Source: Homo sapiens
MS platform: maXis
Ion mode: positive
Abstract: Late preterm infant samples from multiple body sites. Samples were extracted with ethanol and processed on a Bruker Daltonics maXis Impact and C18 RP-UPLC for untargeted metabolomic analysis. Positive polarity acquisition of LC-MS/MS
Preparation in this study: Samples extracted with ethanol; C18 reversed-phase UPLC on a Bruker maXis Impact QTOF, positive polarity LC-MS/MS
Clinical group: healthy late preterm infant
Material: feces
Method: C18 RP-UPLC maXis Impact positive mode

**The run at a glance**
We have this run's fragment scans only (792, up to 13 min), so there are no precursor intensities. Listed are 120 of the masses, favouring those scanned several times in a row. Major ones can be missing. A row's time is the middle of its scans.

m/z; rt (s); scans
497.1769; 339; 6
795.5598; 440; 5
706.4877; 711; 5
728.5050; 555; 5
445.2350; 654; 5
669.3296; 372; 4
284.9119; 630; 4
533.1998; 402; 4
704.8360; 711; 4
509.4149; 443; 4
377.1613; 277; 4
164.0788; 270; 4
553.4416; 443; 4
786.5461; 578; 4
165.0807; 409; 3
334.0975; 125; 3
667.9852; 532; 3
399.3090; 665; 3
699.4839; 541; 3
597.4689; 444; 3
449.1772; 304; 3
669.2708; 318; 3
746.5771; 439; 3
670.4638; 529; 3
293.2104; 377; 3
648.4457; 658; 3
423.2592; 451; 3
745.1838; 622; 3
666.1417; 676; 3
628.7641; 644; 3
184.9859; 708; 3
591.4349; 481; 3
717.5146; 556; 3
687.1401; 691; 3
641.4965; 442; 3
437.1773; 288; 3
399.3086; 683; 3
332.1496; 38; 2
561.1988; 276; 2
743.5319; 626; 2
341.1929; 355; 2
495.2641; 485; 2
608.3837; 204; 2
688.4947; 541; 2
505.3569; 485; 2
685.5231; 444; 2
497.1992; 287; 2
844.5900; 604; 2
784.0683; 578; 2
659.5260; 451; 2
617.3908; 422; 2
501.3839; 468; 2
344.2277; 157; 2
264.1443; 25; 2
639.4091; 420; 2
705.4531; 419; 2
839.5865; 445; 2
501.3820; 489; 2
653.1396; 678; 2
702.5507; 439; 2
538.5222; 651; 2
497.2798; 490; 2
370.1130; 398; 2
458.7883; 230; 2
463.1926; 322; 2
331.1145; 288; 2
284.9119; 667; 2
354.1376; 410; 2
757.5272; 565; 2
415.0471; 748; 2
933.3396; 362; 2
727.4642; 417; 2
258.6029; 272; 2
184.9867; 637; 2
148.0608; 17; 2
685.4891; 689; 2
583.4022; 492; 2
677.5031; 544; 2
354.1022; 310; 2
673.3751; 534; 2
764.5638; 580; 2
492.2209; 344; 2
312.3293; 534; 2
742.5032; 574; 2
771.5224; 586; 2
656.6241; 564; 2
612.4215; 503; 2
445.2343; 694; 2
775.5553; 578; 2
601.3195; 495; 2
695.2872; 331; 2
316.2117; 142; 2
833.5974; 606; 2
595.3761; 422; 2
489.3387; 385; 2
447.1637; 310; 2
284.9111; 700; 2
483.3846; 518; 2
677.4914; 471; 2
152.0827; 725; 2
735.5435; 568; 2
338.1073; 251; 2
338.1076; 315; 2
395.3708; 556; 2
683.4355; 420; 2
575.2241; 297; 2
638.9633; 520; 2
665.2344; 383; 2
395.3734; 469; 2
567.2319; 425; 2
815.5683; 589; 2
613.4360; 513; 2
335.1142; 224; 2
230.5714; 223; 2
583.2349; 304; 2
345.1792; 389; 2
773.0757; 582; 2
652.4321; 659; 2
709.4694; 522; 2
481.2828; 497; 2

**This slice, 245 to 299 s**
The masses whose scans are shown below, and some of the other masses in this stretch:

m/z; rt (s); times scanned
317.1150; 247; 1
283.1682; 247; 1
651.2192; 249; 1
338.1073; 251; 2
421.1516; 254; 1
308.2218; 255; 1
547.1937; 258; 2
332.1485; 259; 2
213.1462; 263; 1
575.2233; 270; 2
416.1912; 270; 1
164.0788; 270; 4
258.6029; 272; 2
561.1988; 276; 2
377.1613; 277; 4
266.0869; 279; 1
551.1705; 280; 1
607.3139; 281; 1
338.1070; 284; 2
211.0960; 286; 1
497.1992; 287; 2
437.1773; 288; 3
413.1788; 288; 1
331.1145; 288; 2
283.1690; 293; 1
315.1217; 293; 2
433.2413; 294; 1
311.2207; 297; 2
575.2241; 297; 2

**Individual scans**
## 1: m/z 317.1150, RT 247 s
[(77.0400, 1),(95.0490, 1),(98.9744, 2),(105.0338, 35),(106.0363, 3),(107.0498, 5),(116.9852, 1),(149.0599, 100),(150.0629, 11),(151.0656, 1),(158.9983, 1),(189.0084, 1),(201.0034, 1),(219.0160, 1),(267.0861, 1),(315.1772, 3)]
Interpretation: Likely formula C15H21ClO5 ([M+H]+, ion C15H22ClO5+). This scan alone may not settle the call. (p = 0.79).
Peak assignments: 105.0338 = C7H5O+ | 107.0498 = C7H7O+ | 149.0599 = C9H9O2+
Structure candidates for C15H21ClO5 [M+H]+, most likely first: 2-[2-[2-(2-chloroethoxy)ethoxy]ethoxy]ethyl benzoate, O=C(OCCOCCOCCOCCCl)c1ccccc1 (in silico), p=0.10 | something else, p=0.90

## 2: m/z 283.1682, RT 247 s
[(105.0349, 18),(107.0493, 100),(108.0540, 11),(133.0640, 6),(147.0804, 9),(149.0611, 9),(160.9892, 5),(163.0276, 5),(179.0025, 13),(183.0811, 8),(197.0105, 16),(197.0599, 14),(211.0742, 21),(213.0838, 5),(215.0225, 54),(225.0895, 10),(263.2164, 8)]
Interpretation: Likely formula C19H22O2 ([M+H]+, ion C19H23O2+). (p = 0.75).
Peak assignments: 105.0349 = C7H5O+ | 107.0493 = C7H7O+ | 133.0640 = C9H9O+ | 147.0804 = C10H11O+ | 149.0611 = C9H9O2+ | 183.0811 = C13H11O+ | 197.0599 = C13H9O2+ (loss of C6H14) | 211.0742 = C14H11O2+ (loss of C5H12) | 225.0895 = C15H13O2+ (loss of C4H10)

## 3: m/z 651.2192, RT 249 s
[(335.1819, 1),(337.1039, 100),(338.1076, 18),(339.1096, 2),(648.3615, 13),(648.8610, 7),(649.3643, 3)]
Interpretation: Best ion formula, uncertain: C36H36NaO10+. (p = 0.87)

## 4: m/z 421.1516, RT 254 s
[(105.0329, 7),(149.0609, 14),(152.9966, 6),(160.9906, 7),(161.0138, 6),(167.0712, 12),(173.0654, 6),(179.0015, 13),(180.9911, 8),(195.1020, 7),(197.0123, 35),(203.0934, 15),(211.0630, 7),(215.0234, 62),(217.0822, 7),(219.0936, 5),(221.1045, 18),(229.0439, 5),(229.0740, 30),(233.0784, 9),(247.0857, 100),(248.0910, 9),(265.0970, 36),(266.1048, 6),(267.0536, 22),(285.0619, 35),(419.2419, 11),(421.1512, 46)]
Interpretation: Best ion formula, uncertain: C19H26NaO9+. This ion alone may not settle the call. Some main peaks are unassigned, so the spectrum may be mixed.

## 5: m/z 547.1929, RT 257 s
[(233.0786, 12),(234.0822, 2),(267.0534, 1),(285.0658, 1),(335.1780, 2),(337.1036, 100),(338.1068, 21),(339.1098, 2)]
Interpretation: Tentative formulas, best first: C26H31N2O11+ 0.16. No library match.

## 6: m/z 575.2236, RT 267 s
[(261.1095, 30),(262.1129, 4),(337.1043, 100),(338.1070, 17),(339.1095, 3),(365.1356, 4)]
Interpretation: Best ion formula, uncertain: C31H36NaO9+. (p = 0.60).
Peak assignments: 261.1095 = C13H18NaO4+

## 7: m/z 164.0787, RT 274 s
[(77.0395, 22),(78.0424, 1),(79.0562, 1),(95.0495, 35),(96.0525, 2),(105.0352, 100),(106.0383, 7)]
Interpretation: Likely formula C10H10O2 ([M+H]+, ion C10H11O2+). What was isolated is the M+1 isotope of that ion. (p = 0.90)

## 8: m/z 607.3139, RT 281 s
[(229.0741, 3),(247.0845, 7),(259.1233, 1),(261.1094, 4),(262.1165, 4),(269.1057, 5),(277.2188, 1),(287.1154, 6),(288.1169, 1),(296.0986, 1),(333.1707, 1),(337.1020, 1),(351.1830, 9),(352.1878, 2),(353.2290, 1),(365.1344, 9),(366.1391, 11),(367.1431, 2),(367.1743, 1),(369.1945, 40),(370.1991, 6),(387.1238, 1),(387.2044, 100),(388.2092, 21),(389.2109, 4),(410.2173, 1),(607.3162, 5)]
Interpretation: Likely formula C33H42N4O7 ([M+H]+, ion C33H43N4O7+). (p = 0.78). Class: Tetrapyrroles and derivatives. This scan alone may not settle the call.
Peak assignments: 261.1094 = C10H17N2O6+ | 365.1344 = C17H21N2O7+ | 607.3162 = C33H43N4O7+ (precursor)

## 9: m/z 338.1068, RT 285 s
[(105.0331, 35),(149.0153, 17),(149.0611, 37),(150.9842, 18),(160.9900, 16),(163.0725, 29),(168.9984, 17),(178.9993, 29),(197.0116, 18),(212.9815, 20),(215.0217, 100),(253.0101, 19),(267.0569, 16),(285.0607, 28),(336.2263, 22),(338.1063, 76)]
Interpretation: Best ion formula, uncertain: C18H18NaO5+. What was isolated is the M+1 isotope of that ion.

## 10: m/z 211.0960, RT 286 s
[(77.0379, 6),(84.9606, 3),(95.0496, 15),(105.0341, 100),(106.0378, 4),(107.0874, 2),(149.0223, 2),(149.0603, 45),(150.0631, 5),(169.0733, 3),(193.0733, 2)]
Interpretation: Likely 2-(2-Hydroxyethoxy)ethyl benzoate, O=C(OCCOCCO)c1ccccc1 (C11H14O4, [M+H]+). (p = 0.74). Class: Benzene and substituted derivatives.
Peak assignments: 77.0379 = C6H5+ phenyl | 95.0496 = C6H7O+ | 105.0341 = C7H5O+ benzoyl | 149.0603 = C9H9O2+ (loss of C2H6O2)
Structure candidates for C11H14O4 [M+H]+, most likely first: 2-(2-Hydroxyethoxy)ethyl benzoate, O=C(OCCOCCO)c1ccccc1, p=0.74 | something else, p=0.26

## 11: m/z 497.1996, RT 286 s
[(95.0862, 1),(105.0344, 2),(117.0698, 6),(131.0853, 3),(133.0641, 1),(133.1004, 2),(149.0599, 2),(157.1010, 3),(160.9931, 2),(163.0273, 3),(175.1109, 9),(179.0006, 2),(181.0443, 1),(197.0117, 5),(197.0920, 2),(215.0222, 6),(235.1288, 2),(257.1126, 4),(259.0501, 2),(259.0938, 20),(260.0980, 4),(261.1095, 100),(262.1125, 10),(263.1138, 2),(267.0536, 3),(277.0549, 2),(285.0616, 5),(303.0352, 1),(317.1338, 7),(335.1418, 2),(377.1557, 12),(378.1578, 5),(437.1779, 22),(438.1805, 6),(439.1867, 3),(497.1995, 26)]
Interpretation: Likely formula C22H34O11 ([M+Na]+, ion C22H34NaO11+). This scan alone may not settle the call. (p = 0.92).
Peak assignments: 117.0698 = C9H9+ | 259.0938 = C13H16NaO4+ | 261.1095 = C13H18NaO4+ | 317.1338 = C16H22NaO5+ | 437.1779 = C20H30NaO9+ (loss of C2H4O2) | 497.1995 = C22H34NaO11+ (precursor)

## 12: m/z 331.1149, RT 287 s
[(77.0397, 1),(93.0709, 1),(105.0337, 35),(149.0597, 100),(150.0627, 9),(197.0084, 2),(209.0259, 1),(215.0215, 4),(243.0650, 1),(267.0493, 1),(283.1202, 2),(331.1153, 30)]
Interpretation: Likely formula C16H20O6 ([M+Na]+, ion C16H20NaO6+). (p = 0.84).
Peak assignments: 105.0337 = C7H5O+ | 149.0597 = C9H9O2+ | 331.1153 = C16H20NaO6+ (precursor)
Structure candidates for C16H20O6 [M+Na]+, most likely first: 2-[2-(2-prop-2-enoyloxyethoxy)ethoxy]ethyl benzoate, C=CC(=O)OCCOCCOCCOC(=O)c1ccccc1, p=0.09 | CCOC(=O)CC1(C2(c3ccccc3)OCCO2)OCCO1, p=0.08 | something else, p=0.83

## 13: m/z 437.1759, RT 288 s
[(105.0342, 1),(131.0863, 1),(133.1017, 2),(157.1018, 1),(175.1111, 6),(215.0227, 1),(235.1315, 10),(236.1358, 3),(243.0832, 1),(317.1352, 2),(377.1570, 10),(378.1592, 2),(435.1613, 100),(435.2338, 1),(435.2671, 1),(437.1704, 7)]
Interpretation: Likely formula C20H30O9 ([M+Na]+, ion C20H30NaO9+).

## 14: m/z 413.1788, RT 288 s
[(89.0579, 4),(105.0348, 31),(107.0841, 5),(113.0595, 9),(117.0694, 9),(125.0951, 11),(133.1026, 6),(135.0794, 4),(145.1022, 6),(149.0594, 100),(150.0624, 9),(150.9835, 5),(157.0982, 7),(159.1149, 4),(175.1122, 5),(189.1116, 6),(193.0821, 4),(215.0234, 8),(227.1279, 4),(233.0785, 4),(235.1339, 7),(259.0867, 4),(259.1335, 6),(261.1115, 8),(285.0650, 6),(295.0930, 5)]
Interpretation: Best ion formula, uncertain: C20H29O9+. (p = 0.66).
Peak assignments: 105.0348 = C7H5O+ | 107.0841 = C8H11+ | 113.0595 = C6H9O2+ | 117.0694 = C9H9+ | 125.0951 = C8H13O+ | 133.1026 = C10H13+ | 135.0794 = C9H11O+ | 145.1022 = C11H13+ | 149.0594 = C9H9O2+ | 175.1122 = C12H15O+ | 189.1116 = C9H17O4+ | 227.1279 = C12H19O4+ | 233.0785 = C13H13O4+ | 235.1339 = C14H19O3+ | 259.1335 = C16H19O3+ | 261.1115 = C15H17O4+

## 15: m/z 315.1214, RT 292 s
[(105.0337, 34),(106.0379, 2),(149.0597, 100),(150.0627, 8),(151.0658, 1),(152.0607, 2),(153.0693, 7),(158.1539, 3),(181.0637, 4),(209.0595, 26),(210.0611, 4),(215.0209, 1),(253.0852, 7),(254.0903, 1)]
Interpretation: [M+H]+ of C18H18O5; best candidate, uncertain: Diethylene glycol dibenzoate, O=C(OCCOCCOC(=O)c1ccccc1)c1ccccc1. (p = 0.52). Class: Benzene and substituted derivatives.
Peak assignments: 105.0337 = C7H5O+ | 149.0597 = C9H9O2+ | 153.0693 = C12H9+ | 181.0637 = C13H9O+ | 209.0595 = C14H9O2+ | 253.0852 = C16H13O3+ (loss of C2H6O2)
Structure candidates for C18H18O5 [M+H]+, most likely first: Diethylene glycol dibenzoate, O=C(OCCOCCOC(=O)c1ccccc1)c1ccccc1, p=0.52 | O=C(OCCOCCO)c1ccc(C(=O)c2ccccc2)cc1 (in silico), p=0.08 | something else, p=0.40

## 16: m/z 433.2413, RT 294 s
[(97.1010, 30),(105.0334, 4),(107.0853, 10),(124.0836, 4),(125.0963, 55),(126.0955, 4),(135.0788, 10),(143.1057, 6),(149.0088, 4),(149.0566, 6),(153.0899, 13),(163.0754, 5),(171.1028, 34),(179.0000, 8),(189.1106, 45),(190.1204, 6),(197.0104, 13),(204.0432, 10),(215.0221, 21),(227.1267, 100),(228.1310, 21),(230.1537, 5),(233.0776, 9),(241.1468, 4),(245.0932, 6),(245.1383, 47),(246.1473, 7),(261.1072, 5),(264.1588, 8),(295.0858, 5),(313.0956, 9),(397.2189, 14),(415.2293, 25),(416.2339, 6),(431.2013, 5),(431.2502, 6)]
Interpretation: Best ion formula, uncertain: C21H37O9+.
Peak assignments: 97.1010 = C7H13+ | 105.0334 = C7H5O+ | 107.0853 = C8H11+ | 125.0963 = C8H13O+ | 135.0788 = C9H11O+ | 143.1057 = C8H15O2+ | 149.0088 = C4H5O6+ | 153.0899 = C9H13O2+ | 163.0754 = C10H11O2+ | 171.1028 = C9H15O3+ | 189.1106 = C9H17O4+ | 197.0104 = C8H5O6+ | 227.1267 = C12H19O4+ | 245.1383 = C12H21O5+ | 397.2189 = C21H33O7+ (loss of 2 H2O) | 415.2293 = C21H35O8+ (loss of H2O)

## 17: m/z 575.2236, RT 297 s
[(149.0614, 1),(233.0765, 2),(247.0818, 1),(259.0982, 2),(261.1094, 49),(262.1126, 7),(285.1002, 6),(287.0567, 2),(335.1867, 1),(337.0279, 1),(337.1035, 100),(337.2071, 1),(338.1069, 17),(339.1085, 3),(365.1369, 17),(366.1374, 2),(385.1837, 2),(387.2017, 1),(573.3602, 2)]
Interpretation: Best ion formula, uncertain: C31H36NaO9+. (p = 0.60).
Peak assignments: 261.1094 = C13H18NaO4+ | 285.1002 = C13H17O7+ | 337.1035 = C18H18NaO5+

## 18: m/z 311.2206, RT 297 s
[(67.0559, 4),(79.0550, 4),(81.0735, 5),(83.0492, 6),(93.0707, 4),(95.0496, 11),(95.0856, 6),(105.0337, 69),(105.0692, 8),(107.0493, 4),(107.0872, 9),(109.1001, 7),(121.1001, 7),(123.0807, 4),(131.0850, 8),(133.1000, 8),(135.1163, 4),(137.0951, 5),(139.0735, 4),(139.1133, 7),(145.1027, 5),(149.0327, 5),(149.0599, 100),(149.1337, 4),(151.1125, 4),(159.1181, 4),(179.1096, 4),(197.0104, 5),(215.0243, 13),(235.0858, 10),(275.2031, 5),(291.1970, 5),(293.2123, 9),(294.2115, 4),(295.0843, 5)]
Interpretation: Likely formula C18H30O4 ([M+H]+, ion C18H31O4+). (p = 0.75).
Peak assignments: 67.0559 = C5H7+ | 79.0550 = C6H7+ | 83.0492 = C5H7O+ | 93.0707 = C7H9+ | 95.0496 = C6H7O+ | 95.0856 = C7H11+ | 105.0337 = C7H5O+ | 105.0692 = C8H9+ | 107.0493 = C7H7O+ | 107.0872 = C8H11+ | 109.1001 = C8H13+ | 121.1001 = C9H13+ | 123.0807 = C8H11O+ | 131.0850 = C10H11+ | 133.1000 = C10H13+ | 137.0951 = C9H13O+ | 139.1133 = C9H15O+ | 145.1027 = C11H13+ | 149.0599 = C9H9O2+ | 151.1125 = C10H15O+ | 275.2031 = C18H27O2+ (loss of 2 H2O) | 293.2123 = C18H29O3+ (loss of H2O)

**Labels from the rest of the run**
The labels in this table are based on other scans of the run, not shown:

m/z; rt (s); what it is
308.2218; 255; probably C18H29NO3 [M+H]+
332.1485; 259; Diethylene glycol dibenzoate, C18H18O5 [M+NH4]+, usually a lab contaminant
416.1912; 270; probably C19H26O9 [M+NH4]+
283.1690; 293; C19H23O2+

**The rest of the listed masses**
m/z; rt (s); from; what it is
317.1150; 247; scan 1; probably C15H21ClO5 [M+H]+
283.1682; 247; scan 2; probably C19H22O2 [M+H]+
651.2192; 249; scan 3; tentatively C36H36NaO10+
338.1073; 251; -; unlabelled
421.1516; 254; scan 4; tentatively C19H26NaO9+ (the spectrum may be mixed)
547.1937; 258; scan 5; unlabelled
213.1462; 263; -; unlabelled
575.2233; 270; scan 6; tentatively C31H36NaO9+
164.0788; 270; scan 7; perhaps an isotope peak of C10H11O2+
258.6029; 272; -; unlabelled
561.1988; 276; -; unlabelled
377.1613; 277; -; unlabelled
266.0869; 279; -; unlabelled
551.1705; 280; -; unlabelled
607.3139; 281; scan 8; probably C33H42N4O7 [M+H]+
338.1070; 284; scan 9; perhaps an isotope peak of C18H18NaO5+
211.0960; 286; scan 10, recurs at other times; likely 2-(2-Hydroxyethoxy)ethyl benzoate, C11H14O4 [M+H]+, usually a lab contaminant (perhaps background, or a peak's tail)
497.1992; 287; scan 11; probably C22H34O11 [M+Na]+
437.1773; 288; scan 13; probably C20H30O9 [M+Na]+
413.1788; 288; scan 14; tentatively C20H29O9+
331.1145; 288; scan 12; probably C16H20O6 [M+Na]+
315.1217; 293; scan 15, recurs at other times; tentatively Diethylene glycol dibenzoate, C18H18O5 [M+H]+, usually a lab contaminant (perhaps background, or a peak's tail)
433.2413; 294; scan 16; tentatively C21H37O9+
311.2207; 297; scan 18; probably C18H30O4 [M+H]+
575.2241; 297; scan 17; tentatively C31H36NaO9+